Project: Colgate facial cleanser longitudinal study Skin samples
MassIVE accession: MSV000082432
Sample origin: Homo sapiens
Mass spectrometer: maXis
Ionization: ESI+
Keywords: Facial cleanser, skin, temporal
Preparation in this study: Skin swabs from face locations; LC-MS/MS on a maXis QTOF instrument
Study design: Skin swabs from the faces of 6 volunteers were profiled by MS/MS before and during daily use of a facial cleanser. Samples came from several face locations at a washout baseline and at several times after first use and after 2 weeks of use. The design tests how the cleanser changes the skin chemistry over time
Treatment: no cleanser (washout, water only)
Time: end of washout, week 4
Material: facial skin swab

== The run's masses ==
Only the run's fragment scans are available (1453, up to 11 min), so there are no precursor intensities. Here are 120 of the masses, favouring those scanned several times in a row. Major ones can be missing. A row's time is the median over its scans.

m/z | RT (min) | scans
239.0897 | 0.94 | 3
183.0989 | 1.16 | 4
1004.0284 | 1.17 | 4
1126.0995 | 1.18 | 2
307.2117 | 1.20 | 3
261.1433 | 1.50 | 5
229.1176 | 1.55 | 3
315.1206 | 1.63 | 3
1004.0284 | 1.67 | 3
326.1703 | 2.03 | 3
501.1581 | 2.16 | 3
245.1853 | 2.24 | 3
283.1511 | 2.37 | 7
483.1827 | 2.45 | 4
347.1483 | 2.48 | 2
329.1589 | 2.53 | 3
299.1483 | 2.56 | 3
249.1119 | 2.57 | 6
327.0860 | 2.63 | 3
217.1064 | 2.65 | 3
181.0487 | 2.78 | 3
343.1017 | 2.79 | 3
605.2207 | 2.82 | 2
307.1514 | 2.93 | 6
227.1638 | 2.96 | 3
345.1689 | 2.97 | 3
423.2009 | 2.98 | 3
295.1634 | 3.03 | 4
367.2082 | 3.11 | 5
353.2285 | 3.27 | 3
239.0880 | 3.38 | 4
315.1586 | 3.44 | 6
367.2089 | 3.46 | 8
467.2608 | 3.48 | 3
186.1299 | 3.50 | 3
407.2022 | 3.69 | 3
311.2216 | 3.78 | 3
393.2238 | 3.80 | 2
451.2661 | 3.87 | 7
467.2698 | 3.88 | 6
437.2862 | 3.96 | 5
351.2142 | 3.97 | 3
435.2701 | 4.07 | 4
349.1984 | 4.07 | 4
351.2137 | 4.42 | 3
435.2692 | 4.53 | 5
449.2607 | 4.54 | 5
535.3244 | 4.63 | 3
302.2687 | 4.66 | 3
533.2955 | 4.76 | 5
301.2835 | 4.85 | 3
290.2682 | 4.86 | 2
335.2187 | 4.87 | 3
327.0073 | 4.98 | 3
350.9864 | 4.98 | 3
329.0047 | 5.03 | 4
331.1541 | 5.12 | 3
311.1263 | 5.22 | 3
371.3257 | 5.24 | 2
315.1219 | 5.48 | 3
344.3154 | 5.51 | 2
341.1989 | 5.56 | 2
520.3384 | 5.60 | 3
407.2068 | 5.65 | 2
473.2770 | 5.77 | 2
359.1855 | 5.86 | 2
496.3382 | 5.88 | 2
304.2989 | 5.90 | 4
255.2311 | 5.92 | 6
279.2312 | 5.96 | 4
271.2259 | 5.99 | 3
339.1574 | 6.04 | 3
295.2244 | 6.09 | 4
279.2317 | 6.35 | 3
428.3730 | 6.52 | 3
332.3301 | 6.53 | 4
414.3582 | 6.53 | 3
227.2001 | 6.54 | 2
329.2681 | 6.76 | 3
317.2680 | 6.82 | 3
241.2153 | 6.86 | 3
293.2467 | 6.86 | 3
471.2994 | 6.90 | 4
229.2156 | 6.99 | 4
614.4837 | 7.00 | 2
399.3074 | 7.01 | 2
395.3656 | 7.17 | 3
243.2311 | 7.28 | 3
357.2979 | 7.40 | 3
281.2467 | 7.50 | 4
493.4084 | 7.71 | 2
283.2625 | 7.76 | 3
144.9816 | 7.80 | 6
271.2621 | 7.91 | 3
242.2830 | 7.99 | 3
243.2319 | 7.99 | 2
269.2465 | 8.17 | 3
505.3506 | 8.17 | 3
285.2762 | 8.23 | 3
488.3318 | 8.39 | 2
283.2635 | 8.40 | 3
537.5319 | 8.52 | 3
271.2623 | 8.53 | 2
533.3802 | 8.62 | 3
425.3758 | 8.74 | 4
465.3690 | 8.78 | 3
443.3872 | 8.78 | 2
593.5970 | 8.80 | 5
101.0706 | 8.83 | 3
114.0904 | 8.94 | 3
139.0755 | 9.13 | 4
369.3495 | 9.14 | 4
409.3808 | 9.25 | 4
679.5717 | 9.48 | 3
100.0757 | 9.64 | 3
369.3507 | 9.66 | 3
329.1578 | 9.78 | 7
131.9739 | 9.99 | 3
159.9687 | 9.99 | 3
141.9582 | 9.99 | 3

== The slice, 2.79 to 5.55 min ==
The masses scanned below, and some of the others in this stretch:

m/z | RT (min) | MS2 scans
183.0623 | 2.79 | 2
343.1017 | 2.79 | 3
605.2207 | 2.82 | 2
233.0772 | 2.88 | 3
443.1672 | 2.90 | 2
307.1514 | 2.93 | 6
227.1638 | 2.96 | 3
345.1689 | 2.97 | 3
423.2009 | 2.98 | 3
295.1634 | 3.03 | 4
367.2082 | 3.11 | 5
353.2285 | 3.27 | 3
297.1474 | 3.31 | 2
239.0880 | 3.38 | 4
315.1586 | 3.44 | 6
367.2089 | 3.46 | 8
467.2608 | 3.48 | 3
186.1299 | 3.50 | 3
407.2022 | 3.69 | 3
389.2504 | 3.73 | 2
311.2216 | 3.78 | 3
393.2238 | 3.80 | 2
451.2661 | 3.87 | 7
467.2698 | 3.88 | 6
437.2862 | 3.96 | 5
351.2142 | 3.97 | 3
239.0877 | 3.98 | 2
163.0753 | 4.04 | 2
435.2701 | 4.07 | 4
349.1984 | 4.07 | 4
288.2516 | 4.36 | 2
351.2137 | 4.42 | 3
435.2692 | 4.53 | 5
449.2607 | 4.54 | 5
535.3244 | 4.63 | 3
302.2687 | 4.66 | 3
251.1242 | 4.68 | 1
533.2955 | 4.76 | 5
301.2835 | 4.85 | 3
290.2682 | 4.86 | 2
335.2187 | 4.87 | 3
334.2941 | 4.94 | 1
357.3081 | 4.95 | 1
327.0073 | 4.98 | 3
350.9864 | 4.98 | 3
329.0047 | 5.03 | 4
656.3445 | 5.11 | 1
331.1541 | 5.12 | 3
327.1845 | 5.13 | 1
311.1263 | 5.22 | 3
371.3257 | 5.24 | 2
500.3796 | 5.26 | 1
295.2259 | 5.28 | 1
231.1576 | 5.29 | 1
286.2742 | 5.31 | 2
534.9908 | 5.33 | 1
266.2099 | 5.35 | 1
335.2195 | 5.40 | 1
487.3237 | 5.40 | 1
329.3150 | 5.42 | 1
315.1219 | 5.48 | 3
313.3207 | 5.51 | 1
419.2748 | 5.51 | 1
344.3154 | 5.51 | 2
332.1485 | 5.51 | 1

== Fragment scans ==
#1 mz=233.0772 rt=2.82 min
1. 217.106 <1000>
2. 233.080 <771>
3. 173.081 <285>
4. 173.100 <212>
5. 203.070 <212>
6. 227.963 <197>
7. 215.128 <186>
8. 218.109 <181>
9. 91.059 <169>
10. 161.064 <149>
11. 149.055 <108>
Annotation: Ion formula probably C11H14NaO4+. A better scan would help confirm this. Some main peaks are unassigned, so the spectrum may be mixed.

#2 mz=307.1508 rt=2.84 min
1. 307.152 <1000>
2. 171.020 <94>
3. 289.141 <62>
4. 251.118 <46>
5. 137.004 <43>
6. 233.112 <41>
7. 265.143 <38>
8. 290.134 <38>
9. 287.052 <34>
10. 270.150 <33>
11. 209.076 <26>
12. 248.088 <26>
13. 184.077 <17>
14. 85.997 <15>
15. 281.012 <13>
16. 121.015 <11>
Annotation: Ion formula probably C15H24NaO5+.

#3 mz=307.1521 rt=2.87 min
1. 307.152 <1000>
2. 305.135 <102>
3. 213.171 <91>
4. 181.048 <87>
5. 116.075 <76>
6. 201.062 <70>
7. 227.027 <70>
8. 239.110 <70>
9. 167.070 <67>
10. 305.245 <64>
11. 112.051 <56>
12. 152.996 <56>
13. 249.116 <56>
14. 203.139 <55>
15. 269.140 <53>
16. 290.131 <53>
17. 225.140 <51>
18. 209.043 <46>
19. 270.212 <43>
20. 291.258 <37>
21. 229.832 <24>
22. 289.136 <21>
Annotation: The ion is C17H23O5+. A better scan would help confirm this.

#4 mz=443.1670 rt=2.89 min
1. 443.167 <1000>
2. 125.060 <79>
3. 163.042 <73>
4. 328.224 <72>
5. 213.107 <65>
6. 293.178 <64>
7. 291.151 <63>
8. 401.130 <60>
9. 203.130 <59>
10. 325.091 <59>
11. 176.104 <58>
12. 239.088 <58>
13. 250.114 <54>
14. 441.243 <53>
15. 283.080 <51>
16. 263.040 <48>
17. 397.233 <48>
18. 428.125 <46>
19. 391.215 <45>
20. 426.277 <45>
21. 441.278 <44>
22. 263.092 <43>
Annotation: Ion formula probably C22H28NaO8+. A better scan would help confirm this.

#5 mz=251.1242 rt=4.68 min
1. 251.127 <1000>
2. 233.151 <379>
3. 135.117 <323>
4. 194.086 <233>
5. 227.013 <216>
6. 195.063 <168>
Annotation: Ion formula probably C12H20NaO4+.

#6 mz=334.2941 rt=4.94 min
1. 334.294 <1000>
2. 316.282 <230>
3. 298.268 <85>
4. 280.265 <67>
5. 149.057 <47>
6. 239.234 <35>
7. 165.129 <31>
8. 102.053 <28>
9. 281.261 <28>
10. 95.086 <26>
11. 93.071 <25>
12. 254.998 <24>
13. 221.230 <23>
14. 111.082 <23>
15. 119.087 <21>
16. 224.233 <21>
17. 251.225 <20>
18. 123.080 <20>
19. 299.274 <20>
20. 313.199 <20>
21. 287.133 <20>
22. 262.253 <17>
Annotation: Ion formula probably C18H40NO4+.

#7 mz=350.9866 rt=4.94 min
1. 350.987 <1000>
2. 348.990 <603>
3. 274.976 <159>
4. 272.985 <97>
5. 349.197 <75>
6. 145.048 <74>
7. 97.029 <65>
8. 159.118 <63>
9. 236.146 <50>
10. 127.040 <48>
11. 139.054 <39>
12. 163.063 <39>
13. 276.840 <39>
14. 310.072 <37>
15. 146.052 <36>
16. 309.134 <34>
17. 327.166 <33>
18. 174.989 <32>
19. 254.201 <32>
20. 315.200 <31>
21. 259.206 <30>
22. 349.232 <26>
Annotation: Ion formula probably C10H13KN2NaO4S2+. This ion alone may not settle the call.

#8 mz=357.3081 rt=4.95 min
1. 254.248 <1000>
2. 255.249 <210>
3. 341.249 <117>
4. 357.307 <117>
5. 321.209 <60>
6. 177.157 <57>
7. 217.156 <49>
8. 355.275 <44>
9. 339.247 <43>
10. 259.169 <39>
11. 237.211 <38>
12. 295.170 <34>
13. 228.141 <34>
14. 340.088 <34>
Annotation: C20H41N2O3+; most likely C20H40N2O3 as [M+H]+. No structure assigned.
Assigned peaks: 217.156: C10H21N2O3+ loss of C10H20; 254.248: C16H32NO+ loss of C4H9NO2; 357.307: C20H41N2O3+ precursor
Candidates for C20H40N2O3 [M+H]+, with the chance of each: carboxymethyl-dimethyl-[3-(tridecanoylamino)propyl]azanium, CCCCCCCCCCCCC(=O)NCCC[N+](C)(C)CC(=O)[O-] (19%); CCCCCCCCCCCCCC(=O)NCC[N+](C)(C)CC(=O)[O-] (in silico) (4%); not listed (77%)

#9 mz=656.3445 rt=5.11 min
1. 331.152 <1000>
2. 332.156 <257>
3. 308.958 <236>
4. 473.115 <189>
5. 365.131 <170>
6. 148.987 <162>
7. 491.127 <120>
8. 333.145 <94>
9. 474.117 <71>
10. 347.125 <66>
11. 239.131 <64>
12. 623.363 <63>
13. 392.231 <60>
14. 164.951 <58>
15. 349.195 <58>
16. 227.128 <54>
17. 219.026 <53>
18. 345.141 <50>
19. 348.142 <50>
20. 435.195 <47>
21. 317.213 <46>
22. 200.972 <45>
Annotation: Ion formula probably C28H59NNaO10S2+. This ion alone may not settle the call.
Assigned peaks: 148.987: C2H6NaO4S+; 227.128: C12H19O4+; 239.131: C10H23O4S+; 317.213: C17H33O3S+; 345.141: C13H29O6S2+; 392.231: C19H38NO3S2+

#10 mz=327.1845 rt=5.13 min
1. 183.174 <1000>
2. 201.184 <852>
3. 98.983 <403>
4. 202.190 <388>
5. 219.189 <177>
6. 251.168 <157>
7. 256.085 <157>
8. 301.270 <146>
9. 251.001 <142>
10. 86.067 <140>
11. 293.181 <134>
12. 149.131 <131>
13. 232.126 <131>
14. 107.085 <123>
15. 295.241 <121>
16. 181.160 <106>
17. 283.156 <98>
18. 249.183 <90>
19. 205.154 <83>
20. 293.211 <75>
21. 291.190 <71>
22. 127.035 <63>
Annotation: Ion formula probably C14H31O6S+. This ion alone may not settle the call.
Assigned peaks: 107.085: C8H11+; 149.131: C11H17+; 183.174: C12H23O+; 201.184: C12H25O2+ loss of C2H6O4S; 251.168: C12H27O3S+ loss of C2H4O3; 283.156: C12H27O5S+ loss of C2H4O

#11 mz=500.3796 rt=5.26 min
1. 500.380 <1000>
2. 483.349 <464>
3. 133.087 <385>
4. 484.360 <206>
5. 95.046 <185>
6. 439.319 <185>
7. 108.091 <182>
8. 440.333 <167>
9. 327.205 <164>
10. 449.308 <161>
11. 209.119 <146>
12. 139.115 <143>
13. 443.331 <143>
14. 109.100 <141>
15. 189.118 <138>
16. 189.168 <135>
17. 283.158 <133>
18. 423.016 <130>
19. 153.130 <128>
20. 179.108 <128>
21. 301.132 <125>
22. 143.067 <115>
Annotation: Ion formula probably C24H54NO9+. This ion alone may not settle the call.

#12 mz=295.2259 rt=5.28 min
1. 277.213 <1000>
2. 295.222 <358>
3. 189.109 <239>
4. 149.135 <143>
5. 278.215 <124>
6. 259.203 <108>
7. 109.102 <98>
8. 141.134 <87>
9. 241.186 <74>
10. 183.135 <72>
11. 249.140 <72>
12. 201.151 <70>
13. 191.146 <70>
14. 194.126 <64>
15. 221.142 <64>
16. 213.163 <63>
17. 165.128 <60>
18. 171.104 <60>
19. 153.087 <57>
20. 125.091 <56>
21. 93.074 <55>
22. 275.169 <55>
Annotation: C18H31O3+; most likely C18H30O3 as [M+H]+. No structure assigned.

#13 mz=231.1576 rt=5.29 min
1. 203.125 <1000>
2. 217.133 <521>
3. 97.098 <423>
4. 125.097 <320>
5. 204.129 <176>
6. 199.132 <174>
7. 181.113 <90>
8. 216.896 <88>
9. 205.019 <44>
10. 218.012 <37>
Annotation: The ion is C12H23O4+. A better scan would help confirm this. Some main peaks are unassigned, so the spectrum may be mixed.

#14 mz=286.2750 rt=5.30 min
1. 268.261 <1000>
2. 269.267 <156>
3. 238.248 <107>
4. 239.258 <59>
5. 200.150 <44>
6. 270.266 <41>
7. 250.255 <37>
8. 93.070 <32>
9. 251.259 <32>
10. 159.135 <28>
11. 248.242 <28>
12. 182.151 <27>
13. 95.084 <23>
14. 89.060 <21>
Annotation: C17H36NO2+; most likely C17H35NO2 as [M+H]+. No structure assigned. A better scan would help confirm this.
Assigned peaks: 268.261: C17H34NO+ loss of H2O

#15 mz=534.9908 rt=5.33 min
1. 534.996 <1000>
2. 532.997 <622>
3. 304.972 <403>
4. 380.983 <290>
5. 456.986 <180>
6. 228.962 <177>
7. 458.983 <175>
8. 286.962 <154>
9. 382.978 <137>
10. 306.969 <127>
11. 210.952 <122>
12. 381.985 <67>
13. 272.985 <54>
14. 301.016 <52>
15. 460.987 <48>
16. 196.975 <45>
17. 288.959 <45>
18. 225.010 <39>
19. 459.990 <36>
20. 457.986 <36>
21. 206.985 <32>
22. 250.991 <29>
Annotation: Likely inorganic or metal-containing ion.

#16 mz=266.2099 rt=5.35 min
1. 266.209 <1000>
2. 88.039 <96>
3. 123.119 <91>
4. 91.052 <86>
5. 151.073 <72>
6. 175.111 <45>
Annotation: [M+Na]+ of C14H29NO2; a weak lead is N-lauroylethanolamine, CCCCCCCCCCCC(=O)NCCO or something close to it. This ion alone may not settle the call.
Assigned peaks: 88.039: C3H6NO2+ loss of C11H23Na; 151.073: C7H12NaO2+ loss of C7H17N; 266.209: C14H29NNaO2+ precursor

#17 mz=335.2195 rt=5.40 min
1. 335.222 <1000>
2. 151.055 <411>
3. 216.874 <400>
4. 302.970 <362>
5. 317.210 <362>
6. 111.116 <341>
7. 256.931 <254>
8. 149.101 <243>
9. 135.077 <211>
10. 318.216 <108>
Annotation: Ion formula probably C20H31O4+. A better scan would help confirm this.

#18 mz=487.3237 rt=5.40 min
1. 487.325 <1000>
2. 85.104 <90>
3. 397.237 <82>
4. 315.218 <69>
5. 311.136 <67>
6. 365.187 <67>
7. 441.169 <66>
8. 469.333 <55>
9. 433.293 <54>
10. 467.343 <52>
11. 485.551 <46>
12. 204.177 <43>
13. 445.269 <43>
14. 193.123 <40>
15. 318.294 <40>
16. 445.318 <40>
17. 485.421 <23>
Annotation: Ion formula probably C24H48NaO8+. This ion alone may not settle the call.

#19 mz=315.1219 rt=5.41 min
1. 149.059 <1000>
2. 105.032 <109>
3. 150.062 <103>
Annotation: [M+H]+ of C18H18O5; best candidate, uncertain: Diethylene glycol dibenzoate, O=C(OCCOCCOC(=O)c1ccccc1)c1ccccc1.
Assigned peaks: 105.032: C7H5O+; 149.059: C9H9O2+ loss of C9H10O3
Candidates for C18H18O5 [M+H]+, with the chance of each: Diethylene glycol dibenzoate, O=C(OCCOCCOC(=O)c1ccccc1)c1ccccc1 (54%); not listed (46%)

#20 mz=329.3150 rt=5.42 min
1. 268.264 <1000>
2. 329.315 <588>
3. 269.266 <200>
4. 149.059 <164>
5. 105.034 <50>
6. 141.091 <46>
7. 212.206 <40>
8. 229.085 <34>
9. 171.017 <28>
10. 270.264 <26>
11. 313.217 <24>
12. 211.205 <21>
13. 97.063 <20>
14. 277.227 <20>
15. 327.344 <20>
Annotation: [M+H]+ of C19H40N2O2; probably N,N-dimethyl-3-(tetradecanoylamino)propan-1-amine oxide, CCCCCCCCCCCCCC(=O)NCCC[N+](C)(C)[O-] or a near isomer.
Assigned peaks: 141.091: C8H13O2+; 268.264: C17H34NO+ loss of C2H7NO; 329.315: C19H41N2O2+ precursor

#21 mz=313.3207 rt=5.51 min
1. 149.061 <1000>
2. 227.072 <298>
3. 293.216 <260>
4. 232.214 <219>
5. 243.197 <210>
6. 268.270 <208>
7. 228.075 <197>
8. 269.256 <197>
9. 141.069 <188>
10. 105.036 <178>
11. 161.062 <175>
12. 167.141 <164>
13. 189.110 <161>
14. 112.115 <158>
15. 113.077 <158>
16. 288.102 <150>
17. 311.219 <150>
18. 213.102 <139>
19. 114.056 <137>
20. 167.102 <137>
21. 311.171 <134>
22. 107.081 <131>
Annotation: Low-mass fragments fit 107.081 C3H11N2O2+. Formula: undetermined. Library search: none.

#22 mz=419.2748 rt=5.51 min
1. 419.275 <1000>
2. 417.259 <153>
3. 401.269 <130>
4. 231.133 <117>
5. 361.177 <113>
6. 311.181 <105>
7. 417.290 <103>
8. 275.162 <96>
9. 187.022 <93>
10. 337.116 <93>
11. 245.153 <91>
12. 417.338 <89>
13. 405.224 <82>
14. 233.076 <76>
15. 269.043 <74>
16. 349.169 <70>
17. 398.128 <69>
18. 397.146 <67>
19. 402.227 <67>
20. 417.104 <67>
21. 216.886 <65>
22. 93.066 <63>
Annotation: Ion formula probably C25H39O5+. A better scan would help confirm this.

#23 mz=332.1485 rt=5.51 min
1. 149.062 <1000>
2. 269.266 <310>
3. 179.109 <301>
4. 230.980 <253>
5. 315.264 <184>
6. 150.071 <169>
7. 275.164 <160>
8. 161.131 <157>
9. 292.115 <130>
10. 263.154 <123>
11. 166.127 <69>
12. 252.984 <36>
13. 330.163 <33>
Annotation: Ion formula probably C18H22NO5+. Some main peaks are unassigned, so the spectrum may be mixed.

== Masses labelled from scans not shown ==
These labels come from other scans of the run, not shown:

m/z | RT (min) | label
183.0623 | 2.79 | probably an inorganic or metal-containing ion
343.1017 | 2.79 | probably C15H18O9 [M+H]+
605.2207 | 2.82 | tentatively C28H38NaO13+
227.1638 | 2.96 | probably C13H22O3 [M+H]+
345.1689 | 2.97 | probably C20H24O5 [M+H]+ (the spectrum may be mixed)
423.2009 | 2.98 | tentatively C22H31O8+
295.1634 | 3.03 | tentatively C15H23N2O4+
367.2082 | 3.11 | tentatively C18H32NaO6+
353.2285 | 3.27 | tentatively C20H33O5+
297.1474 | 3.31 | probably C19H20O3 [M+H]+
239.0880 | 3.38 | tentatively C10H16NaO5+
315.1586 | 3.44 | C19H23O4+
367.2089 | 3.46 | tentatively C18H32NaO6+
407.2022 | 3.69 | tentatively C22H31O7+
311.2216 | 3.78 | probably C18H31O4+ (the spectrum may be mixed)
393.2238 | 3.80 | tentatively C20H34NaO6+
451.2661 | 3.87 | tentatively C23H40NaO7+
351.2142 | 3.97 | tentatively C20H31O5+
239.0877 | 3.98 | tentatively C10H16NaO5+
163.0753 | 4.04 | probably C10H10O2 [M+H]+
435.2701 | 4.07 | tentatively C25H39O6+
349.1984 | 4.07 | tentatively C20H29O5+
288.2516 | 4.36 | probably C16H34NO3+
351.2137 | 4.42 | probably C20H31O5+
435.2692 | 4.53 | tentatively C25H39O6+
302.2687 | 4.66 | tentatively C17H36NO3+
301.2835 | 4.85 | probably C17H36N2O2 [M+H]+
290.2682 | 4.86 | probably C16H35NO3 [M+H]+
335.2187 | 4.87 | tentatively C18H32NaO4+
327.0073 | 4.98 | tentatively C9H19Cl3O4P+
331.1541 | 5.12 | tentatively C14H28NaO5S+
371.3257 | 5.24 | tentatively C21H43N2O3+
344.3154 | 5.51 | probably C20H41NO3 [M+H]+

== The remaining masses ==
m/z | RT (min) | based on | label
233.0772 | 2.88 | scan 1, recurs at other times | tentatively C11H14NaO4+ (the spectrum may be mixed) (perhaps background, or a peak's tail)
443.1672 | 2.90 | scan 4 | tentatively C22H28NaO8+
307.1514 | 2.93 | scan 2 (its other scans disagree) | tentatively C15H24NaO5+
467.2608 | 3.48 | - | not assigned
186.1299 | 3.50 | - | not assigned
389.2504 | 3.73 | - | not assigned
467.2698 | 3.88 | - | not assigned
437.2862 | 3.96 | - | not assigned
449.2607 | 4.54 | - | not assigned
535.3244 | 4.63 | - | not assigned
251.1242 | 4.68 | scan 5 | tentatively C12H20NaO4+
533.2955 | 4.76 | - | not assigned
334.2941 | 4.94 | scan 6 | tentatively C18H40NO4+
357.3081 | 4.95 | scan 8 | probably C20H40N2O3 [M+H]+
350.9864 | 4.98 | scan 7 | tentatively C10H13KN2NaO4S2+
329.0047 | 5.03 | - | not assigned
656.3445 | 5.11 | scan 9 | tentatively C28H59NNaO10S2+
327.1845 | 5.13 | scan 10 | tentatively C14H31O6S+
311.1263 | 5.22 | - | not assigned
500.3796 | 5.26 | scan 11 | tentatively C24H54NO9+
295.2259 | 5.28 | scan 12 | probably C18H30O3 [M+H]+
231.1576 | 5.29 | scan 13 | probably C12H23O4+ (the spectrum may be mixed)
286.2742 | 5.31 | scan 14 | probably C17H35NO2 [M+H]+
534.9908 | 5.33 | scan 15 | probably an inorganic or metal-containing ion
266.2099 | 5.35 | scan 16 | tentatively N-lauroylethanolamine or an isomer, C14H29NO2 [M+Na]+
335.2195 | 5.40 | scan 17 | tentatively C20H31O4+
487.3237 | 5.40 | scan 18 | tentatively C24H48NaO8+
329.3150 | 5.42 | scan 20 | likely N,N-dimethyl-3-(tetradecanoylamino)propan-1-amine oxide or an isomer, C19H40N2O2 [M+H]+, usually a lab contaminant
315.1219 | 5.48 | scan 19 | tentatively Diethylene glycol dibenzoate, C18H18O5 [M+H]+, usually a lab contaminant
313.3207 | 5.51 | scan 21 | not assigned
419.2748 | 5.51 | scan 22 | tentatively C25H39O5+
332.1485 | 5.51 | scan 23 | tentatively C18H22NO5+ (the spectrum may be mixed)